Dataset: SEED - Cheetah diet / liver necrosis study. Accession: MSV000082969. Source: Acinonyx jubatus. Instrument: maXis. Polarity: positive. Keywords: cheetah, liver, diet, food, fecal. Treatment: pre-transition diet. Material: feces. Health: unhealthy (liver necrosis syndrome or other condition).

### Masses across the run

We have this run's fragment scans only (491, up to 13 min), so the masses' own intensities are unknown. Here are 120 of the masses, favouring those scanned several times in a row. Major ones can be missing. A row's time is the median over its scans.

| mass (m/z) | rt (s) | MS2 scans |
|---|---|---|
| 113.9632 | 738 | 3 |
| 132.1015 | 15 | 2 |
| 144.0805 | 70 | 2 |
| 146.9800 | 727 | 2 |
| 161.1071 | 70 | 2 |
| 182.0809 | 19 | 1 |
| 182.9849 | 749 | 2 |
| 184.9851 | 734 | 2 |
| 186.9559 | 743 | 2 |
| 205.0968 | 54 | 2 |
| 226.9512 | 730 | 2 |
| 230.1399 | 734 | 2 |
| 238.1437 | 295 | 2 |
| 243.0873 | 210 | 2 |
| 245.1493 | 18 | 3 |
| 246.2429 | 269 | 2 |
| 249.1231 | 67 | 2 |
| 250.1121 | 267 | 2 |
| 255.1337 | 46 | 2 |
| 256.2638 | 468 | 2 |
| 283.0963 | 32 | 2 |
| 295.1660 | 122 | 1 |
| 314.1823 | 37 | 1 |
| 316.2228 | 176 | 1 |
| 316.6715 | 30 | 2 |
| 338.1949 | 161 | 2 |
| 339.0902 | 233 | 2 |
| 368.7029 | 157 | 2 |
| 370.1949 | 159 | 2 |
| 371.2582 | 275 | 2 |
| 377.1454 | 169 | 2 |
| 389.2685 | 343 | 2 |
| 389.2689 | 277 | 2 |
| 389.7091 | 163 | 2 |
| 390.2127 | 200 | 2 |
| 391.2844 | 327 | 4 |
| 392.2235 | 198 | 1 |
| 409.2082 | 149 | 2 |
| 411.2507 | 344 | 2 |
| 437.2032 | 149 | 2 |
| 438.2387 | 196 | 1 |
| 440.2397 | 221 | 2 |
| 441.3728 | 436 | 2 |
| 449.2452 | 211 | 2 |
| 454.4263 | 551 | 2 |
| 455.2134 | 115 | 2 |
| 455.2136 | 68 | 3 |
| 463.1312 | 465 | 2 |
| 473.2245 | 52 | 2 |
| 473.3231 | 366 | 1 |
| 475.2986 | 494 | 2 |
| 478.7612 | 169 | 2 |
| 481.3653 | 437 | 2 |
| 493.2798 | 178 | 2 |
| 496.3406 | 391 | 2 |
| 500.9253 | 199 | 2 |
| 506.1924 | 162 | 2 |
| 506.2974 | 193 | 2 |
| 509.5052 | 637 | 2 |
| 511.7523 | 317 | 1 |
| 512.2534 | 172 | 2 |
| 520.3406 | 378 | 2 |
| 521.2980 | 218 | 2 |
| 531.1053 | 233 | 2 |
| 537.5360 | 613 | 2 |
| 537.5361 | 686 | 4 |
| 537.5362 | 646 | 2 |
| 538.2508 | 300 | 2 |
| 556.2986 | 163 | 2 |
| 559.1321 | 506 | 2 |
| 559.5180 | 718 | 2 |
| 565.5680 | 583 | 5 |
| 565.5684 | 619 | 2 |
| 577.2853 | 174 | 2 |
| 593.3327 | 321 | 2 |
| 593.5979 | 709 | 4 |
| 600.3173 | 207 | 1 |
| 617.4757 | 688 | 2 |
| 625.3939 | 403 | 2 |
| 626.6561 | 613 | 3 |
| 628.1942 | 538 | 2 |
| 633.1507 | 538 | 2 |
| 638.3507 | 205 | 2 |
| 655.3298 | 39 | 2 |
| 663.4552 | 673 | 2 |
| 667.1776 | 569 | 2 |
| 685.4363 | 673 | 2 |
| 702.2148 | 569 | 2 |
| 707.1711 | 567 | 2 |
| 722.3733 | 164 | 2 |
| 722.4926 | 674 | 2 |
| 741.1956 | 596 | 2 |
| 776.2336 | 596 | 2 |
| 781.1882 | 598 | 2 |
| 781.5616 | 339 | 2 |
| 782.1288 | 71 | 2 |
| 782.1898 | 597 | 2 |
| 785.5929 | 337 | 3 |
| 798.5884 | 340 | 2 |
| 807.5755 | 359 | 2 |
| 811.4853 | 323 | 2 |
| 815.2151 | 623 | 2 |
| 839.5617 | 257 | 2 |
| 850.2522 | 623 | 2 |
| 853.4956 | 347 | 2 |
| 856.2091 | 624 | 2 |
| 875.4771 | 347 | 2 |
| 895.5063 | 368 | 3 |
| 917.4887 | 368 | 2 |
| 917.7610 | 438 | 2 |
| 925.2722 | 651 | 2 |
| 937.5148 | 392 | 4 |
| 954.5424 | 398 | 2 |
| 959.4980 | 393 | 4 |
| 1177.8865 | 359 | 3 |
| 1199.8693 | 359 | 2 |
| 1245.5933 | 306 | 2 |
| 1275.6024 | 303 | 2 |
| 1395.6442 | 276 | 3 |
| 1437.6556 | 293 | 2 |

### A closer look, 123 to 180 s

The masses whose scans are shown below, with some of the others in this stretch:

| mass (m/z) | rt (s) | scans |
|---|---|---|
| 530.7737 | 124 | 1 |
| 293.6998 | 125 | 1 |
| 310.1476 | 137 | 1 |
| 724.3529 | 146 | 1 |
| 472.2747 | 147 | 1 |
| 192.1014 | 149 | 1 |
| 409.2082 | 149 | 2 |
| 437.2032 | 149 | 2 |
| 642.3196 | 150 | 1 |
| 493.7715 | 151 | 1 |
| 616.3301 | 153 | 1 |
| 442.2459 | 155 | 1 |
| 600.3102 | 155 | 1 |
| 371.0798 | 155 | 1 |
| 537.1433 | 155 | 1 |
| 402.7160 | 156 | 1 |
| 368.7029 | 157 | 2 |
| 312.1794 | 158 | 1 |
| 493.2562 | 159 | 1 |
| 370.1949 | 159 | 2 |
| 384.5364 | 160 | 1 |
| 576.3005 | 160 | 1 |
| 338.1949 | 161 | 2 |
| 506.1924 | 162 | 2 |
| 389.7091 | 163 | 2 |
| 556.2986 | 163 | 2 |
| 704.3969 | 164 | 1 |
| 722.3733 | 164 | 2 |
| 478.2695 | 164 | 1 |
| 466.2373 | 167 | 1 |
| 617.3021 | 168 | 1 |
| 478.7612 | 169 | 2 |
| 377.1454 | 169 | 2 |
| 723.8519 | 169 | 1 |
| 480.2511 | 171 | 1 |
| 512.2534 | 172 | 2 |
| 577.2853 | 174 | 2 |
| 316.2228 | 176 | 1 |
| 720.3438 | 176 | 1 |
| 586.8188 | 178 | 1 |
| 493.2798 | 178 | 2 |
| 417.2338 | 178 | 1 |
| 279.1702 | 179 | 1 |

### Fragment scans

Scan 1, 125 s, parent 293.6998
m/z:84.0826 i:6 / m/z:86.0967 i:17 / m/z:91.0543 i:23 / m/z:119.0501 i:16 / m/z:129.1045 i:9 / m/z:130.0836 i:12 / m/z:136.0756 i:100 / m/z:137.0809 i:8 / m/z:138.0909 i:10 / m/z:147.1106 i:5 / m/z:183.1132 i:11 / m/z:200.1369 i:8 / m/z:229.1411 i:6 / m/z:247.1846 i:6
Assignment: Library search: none. No formula scored well. Small ions: 91.0543 C7H7+, 86.0967 C5H12N+.

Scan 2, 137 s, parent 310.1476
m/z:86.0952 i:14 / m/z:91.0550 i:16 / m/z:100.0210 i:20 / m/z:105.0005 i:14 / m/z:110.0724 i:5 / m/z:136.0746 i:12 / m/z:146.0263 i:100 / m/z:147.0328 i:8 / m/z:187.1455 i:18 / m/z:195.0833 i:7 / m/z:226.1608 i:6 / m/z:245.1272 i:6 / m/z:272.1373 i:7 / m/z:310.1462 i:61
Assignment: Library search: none. Formula candidates: C16H24NO3S+ 0.27.

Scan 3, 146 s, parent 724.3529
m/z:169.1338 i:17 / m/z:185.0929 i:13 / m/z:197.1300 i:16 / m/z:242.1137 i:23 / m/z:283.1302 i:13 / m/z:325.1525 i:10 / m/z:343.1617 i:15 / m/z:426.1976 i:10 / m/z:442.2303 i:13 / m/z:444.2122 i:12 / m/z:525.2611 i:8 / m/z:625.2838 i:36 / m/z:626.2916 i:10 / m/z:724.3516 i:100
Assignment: C32H50N7O12+; most likely C32H49N7O12 as [M+H]+. No structure assigned. This scan alone may not settle the call.
Peak formulas, by exact mass: 169.1338 = C9H17N2O+ | 283.1302 = C14H15N6O+ | 343.1617 = C14H23N4O6+ | 444.2122 = C23H30N3O6+ | 525.2611 = C29H37N2O7+ loss of C3H13N5O5 | 625.2838 = C27H41N6O11+ loss of C5H9NO | 724.3516 = C32H50N7O12+ (precursor)
Chance of each structure for C32H49N7O12 [M+H]+: CC(C)C(N)C(=O)N1CCCC1C(=O)NC(CO)C(=O)NCC(=O)NC(C(=O)NC(C(=O)NC(Cc1ccc(O)cc1)C(=O)O)C(C)O)C(C)O (in silico): 0.15 | none of these: 0.85

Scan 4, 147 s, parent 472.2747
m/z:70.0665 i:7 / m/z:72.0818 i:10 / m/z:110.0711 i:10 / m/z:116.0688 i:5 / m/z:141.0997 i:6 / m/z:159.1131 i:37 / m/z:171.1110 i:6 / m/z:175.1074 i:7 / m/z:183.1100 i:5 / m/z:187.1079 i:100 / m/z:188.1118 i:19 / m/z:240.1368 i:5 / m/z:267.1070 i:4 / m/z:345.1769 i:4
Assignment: Best ion formula, uncertain: C21H38N5O7+.
Peak formulas, by exact mass: 110.0711 = C5H8N3+ | 159.1131 = C7H15N2O2+ | 175.1074 = C7H15N2O3+ | 187.1079 = C8H15N2O3+ | 345.1769 = C14H25N4O6+ loss of C7H13NO

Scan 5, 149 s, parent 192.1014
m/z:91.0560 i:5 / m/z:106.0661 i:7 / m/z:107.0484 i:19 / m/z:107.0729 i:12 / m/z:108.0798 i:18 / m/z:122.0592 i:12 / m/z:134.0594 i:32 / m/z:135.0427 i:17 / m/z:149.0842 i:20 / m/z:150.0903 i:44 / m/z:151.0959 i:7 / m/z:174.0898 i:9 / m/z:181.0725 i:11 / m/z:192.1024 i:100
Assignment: Composition C11H14NO2+; not identified further. This scan alone may not settle the call.
Peak formulas, by exact mass: 107.0484 = C7H7O+ loss of C4H7NO | 107.0729 = C7H9N+• | 108.0798 = C7H10N+ loss of C4H4O2 | 122.0592 = C7H8NO+ loss of C4H6O | 134.0594 = C8H8NO+ loss of C3H6O | 149.0842 = C9H11NO+• | 150.0903 = C9H12NO+ loss of C2H2O | 192.1024 = C11H14NO2+ (precursor)

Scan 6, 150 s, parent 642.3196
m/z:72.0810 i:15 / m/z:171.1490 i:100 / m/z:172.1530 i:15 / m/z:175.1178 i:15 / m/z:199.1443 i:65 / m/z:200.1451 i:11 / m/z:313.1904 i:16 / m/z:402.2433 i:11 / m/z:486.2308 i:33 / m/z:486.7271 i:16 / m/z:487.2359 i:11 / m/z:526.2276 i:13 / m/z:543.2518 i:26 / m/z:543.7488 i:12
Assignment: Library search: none. No formula scored well. Small ions: 171.1490 C9H19N2O+, 72.0810 C4H10N+.

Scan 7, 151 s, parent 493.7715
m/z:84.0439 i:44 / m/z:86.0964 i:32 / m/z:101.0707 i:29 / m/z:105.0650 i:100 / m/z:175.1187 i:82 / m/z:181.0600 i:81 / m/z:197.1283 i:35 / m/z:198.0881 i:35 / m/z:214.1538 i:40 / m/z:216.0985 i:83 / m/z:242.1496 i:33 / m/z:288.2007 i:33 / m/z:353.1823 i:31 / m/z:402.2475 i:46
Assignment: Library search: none. No formula scored well. Small ions: 105.0650 C3H9N2O2+, 101.0707 C4H9N2O+, 86.0964 C5H12N+, 84.0439 C4H6NO+.

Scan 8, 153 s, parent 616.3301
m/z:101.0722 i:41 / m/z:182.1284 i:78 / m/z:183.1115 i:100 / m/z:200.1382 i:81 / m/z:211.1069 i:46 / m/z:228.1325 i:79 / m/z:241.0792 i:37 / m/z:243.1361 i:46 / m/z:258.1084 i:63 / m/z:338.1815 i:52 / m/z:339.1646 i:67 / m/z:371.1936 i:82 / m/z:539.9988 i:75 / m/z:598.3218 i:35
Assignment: C26H46N7O10+; most likely C26H45N7O10 as [M+H]+. No structure assigned.
Peak formulas, by exact mass: 182.1284 = C9H16N3O+ | 200.1382 = C9H18N3O2+ | 211.1069 = C10H15N2O3+ | 228.1325 = C8H16N6O2+• | 243.1361 = C14H17N3O+•
Chance of each structure for C26H45N7O10 [M+H]+: CC(C)CC(NC(=O)C(CCC(=O)O)NC(=O)C(CCC(N)=O)NC(=O)C(NC(=O)C(N)CCC(N)=O)C(C)C)C(=O)O (in silico): 0.14 | CCC(C)C(NC(=O)C(CCC(=O)O)NC(=O)C(CCC(N)=O)NC(=O)C(NC(=O)C(N)CCC(N)=O)C(C)C)C(=O)O (in silico): 0.04 | none of these: 0.82

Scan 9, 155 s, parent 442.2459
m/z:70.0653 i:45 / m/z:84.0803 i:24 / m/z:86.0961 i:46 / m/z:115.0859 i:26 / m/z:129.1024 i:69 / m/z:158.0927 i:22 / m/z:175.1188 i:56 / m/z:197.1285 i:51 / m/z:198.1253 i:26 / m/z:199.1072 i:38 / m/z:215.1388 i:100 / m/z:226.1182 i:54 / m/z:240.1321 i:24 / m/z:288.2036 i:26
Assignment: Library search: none. No formula scored well. Small ions: 129.1024 C6H13N2O+, 115.0859 C5H11N2O+, 86.0961 C5H12N+, 84.0803 C5H10N+, 70.0653 C4H8N+.

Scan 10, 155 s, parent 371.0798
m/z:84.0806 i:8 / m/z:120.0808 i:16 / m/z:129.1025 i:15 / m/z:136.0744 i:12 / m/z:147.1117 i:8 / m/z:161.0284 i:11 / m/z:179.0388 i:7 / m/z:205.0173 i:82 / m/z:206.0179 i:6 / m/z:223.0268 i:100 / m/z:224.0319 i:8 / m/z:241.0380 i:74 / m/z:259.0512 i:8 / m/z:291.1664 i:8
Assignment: Likely metal adduct ion. This scan alone may not settle the call.

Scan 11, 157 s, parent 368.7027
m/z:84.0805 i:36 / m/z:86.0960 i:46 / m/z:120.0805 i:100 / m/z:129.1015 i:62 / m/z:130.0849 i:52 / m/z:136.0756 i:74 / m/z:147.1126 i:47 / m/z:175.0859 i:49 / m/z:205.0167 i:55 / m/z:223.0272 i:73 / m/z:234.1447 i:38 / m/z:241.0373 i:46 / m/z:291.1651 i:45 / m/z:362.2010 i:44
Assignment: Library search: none. No formula scored well. Small ions: 147.1126 C6H15N2O2+, 136.0756 C8H10NO+, 120.0805 C8H10N+, 86.0960 C5H12N+, 84.0805 C5H10N+.

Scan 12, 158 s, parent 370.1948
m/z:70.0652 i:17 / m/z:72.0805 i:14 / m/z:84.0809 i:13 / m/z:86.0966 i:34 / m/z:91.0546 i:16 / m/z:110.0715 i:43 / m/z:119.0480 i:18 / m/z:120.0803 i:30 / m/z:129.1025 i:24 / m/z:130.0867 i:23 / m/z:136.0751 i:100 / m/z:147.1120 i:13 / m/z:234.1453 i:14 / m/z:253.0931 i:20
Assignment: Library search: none. No formula scored well. Small ions: 147.1120 C6H15N2O2+, 130.0867 C6H12NO2+, 129.1025 C6H13N2O+, 120.0803 C8H10N+, 91.0546 C7H7+, 86.0966 C5H12N+, 84.0809 C5H10N+, 72.0805 C4H10N+, 70.0652 C4H8N+.

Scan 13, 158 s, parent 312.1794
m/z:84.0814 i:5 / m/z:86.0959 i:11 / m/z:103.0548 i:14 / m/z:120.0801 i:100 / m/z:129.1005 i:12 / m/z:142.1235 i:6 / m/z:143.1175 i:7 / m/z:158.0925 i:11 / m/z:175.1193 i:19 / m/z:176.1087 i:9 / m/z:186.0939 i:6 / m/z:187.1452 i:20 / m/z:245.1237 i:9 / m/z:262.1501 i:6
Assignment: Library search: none. Formula candidates: C16H26NO5+ 0.20. Small ions: 120.0801 C8H10N+, 103.0548 C8H7+, 86.0959 C5H12N+, 84.0814 C5H10N+.

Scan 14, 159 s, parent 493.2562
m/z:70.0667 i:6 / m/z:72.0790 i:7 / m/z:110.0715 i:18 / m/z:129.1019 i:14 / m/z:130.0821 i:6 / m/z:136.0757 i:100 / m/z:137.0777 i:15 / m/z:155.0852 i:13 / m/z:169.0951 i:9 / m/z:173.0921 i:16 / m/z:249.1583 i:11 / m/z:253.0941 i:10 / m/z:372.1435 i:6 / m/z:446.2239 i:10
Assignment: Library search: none. No formula scored well. Small ions: 173.0921 C7H13N2O3+, 155.0852 C12H11+, 136.0757 C8H10NO+, 129.1019 C6H13N2O+.

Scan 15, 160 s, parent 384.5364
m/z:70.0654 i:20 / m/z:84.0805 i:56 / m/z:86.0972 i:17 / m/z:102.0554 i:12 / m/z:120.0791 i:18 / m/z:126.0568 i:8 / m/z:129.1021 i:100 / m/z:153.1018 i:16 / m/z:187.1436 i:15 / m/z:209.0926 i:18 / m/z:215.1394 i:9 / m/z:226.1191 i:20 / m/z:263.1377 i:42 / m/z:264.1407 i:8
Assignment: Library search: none. No formula scored well. Small ions: 129.1021 C6H13N2O+, 102.0554 C4H8NO2+, 84.0805 C5H10N+, 70.0654 C4H8N+.

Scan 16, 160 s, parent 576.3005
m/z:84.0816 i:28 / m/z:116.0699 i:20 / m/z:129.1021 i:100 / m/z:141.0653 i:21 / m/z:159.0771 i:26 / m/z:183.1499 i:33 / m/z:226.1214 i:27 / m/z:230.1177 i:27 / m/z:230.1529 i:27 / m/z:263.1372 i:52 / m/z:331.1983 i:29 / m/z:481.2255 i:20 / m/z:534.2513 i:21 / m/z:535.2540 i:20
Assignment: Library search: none. No formula scored well. Neutral losses: C3H6 to 534.2513. Small ions: 141.0653 C6H9N2O2+, 129.1021 C6H13N2O+, 116.0699 C5H10NO2+.

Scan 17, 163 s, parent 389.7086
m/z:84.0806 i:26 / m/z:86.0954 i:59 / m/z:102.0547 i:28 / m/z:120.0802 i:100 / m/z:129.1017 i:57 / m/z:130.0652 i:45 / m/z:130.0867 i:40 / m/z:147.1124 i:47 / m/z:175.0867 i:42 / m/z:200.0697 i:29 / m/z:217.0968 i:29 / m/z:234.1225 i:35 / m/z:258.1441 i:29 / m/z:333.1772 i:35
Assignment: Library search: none. No formula scored well. Small ions: 147.1124 C6H15N2O2+, 130.0867 C6H12NO2+, 130.0652 C9H8N+, 120.0802 C8H10N+, 102.0547 C4H8NO2+, 84.0806 C5H10N+.

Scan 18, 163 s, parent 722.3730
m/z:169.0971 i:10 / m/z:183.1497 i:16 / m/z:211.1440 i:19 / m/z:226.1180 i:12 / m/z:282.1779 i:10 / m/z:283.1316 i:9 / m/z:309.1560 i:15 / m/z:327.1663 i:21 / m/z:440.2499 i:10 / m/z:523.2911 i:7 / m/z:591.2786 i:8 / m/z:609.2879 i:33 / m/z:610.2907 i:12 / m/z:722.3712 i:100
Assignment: C33H52N7O11+; most likely C33H51N7O11 as [M+H]+. No structure assigned. Class: Polypeptides.
Peak formulas, by exact mass: 169.0971 = C8H13N2O2+ | 183.1497 = C10H19N2O+ | 211.1440 = C11H19N2O2+ | 226.1180 = C10H16N3O3+ | 283.1316 = C18H19O3+ | 309.1560 = C14H21N4O4+ | 327.1663 = C14H23N4O5+ | 609.2879 = C27H41N6O10+ loss of C6H11NO | 722.3712 = C33H52N7O11+ (precursor)

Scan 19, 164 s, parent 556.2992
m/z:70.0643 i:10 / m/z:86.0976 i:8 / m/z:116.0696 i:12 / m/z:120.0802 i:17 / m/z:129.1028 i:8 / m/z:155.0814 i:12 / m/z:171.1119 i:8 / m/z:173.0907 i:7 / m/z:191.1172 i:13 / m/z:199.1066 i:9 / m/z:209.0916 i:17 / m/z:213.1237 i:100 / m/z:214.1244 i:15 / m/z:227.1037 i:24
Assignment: C25H42N5O9+; most likely C25H41N5O9 as [M+H]+. No structure assigned. This scan alone may not settle the call.
Peak formulas, by exact mass: 70.0643 = C4H8N+ | 116.0696 = C5H10NO2+ | 120.0802 = C8H10N+ | 129.1028 = C6H13N2O+ | 155.0814 = C7H11N2O2+ | 171.1119 = C8H15N2O2+ | 191.1172 = C11H15N2O+ | 199.1066 = C9H15N2O3+ | 209.0916 = C10H13N2O3+ | 213.1237 = C10H17N2O3+
Chance of each structure for C25H41N5O9 [M+H]+: CC(=O)NC(C(=O)NC(C(=O)NC(C(=O)N1CCCC1C(=O)N1CCCC1C(=O)O)C(C)C)C(C)O)C(C)O (in silico): 0.19 | none of these: 0.81

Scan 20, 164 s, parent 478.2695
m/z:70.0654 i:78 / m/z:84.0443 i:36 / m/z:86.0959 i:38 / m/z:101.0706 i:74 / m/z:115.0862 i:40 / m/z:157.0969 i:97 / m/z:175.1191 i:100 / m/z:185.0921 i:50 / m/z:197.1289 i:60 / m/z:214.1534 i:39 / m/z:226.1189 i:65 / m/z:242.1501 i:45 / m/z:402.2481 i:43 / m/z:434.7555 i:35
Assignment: Best ion formula, uncertain: C28H36N3O4+. This ion alone may not settle the call.
Peak formulas, by exact mass: 70.0654 = C4H8N+ | 84.0443 = C4H6NO+ | 86.0959 = C5H12N+ | 101.0706 = C4H9N2O+ | 115.0862 = C5H11N2O+ | 157.0969 = C7H13N2O2+ | 185.0921 = C8H13N2O3+ | 197.1289 = C10H17N2O2+ | 226.1189 = C10H16N3O3+ | 242.1501 = C11H20N3O3+

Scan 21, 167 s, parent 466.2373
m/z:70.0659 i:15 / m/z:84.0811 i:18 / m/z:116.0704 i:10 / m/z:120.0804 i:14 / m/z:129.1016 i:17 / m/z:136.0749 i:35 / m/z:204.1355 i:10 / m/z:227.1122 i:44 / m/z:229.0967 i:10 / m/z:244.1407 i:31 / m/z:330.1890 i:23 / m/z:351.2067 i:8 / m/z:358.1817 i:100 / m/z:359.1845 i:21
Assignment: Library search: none. No formula scored well. Small ions: 120.0804 C8H10N+, 116.0704 C5H10NO2+, 84.0811 C5H10N+.

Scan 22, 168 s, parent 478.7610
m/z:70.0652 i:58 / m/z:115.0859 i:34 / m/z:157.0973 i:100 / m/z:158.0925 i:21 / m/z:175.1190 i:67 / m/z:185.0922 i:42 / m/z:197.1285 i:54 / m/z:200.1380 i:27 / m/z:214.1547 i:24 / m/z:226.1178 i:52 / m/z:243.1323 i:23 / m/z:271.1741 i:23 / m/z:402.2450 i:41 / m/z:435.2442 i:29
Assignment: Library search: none. No formula scored well. Small ions: 157.0973 C7H13N2O2+, 115.0859 C5H11N2O+, 70.0652 C4H8N+.

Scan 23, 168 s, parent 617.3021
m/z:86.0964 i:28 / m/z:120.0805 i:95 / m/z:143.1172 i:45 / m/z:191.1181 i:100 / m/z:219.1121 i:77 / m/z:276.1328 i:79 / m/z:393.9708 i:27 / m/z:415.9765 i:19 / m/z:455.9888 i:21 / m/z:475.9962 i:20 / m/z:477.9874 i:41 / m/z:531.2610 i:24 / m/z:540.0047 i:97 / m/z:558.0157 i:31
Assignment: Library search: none. No formula scored well. Small ions: 120.0805 C8H10N+, 86.0964 C5H12N+.

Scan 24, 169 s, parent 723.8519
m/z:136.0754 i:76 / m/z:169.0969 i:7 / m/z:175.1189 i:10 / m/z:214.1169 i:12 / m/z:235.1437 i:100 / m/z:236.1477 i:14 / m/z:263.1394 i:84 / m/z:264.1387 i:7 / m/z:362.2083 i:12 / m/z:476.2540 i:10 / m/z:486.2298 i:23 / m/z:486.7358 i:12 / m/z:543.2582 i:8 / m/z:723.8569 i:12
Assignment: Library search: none. No formula scored well. Small ions: 169.0969 C8H13N2O2+, 136.0754 C8H10NO+.

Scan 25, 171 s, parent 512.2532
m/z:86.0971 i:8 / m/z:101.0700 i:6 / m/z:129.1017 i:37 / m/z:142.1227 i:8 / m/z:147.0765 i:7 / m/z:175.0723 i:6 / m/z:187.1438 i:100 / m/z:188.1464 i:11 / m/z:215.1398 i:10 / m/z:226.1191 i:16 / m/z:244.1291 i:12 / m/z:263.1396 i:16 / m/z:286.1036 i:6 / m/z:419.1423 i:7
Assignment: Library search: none. No formula scored well. Small ions: 147.0765 C5H11N2O3+, 142.1227 C8H16NO+, 101.0700 C4H9N2O+.

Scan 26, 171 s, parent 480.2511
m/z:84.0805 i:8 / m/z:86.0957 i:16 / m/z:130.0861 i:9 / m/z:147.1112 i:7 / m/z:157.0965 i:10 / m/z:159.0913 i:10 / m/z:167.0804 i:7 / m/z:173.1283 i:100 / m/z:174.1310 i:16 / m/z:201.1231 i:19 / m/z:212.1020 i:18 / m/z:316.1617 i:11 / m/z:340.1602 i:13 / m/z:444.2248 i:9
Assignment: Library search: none. No formula scored well. Small ions: 173.1283 C8H17N2O2+, 159.0913 C10H11N2+, 130.0861 C6H12NO2+, 86.0957 C5H12N+, 84.0805 C5H10N+.

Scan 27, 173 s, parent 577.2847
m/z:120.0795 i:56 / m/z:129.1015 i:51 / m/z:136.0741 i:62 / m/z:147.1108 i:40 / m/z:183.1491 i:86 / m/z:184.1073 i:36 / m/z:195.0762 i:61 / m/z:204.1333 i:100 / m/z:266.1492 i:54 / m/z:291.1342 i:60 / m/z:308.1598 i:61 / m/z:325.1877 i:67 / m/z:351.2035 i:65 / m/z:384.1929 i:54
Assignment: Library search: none. Formula candidates: C32H41N4O4S+ 0.17; C28H41N4O9+ 0.08.

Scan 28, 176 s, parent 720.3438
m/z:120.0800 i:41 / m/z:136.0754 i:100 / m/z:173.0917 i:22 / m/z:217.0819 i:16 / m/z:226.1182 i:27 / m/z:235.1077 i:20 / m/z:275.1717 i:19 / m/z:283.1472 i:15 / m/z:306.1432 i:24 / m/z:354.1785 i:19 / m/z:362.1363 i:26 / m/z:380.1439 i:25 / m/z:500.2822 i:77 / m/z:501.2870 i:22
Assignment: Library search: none. No formula scored well. Small ions: 173.0917 C7H13N2O3+, 136.0754 C8H10NO+, 120.0800 C8H10N+.

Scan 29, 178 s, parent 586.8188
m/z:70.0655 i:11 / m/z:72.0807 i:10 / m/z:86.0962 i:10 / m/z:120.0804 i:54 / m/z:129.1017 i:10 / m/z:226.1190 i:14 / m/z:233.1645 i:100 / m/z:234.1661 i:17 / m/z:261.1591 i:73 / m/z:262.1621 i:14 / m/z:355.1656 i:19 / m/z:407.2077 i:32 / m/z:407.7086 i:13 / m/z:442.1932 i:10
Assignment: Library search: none. No formula scored well. Small ions: 120.0804 C8H10N+, 86.0962 C5H12N+, 72.0807 C4H10N+, 70.0655 C4H8N+.

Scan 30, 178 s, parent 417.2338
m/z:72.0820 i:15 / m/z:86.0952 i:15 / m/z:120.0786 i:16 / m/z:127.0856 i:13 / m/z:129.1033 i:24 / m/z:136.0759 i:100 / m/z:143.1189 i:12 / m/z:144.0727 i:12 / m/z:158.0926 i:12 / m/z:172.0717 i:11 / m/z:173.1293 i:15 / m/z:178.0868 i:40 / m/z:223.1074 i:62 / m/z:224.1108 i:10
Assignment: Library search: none. No formula scored well. Small ions: 136.0759 C8H10NO+.

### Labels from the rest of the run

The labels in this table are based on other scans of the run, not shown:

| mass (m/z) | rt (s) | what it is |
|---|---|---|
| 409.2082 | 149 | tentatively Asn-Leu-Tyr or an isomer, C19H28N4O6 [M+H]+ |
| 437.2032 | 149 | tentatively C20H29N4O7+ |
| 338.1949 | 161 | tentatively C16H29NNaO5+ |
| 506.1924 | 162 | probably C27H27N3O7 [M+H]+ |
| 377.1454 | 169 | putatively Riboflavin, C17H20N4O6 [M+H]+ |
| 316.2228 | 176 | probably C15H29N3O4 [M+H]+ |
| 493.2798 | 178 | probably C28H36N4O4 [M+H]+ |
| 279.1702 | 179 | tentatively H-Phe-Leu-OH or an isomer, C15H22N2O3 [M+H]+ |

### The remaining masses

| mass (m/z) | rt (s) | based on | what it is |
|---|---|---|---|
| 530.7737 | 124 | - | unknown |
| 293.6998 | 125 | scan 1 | unknown |
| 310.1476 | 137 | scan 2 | unknown |
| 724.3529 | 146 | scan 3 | probably C32H49N7O12 [M+H]+ |
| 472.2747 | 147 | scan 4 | tentatively C21H38N5O7+ |
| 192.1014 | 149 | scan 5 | probably C11H14NO2+ |
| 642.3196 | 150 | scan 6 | unknown |
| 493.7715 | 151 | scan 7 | unknown |
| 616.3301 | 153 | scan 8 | probably C26H45N7O10 [M+H]+ |
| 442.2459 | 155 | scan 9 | unknown |
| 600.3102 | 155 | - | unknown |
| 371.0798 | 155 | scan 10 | probably a metal adduct ion |
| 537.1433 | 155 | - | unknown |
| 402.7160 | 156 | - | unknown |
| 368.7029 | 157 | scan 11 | unknown |
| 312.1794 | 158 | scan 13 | unknown |
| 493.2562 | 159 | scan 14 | unknown |
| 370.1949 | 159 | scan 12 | unknown |
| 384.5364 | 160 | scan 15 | unknown |
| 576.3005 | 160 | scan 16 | unknown |
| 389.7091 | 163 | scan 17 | unknown |
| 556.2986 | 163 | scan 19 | probably C25H41N5O9 [M+H]+ |
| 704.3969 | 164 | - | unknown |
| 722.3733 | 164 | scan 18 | probably C33H51N7O11 [M+H]+ |
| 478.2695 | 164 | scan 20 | tentatively C28H36N3O4+ |
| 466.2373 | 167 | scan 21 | unknown |
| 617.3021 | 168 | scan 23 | unknown |
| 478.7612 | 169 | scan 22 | unknown |
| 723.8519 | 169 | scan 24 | unknown |
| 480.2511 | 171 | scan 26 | unknown |
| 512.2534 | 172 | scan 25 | unknown |
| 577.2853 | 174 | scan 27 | unknown |
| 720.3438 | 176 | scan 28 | unknown |
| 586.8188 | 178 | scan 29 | unknown |
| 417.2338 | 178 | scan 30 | unknown |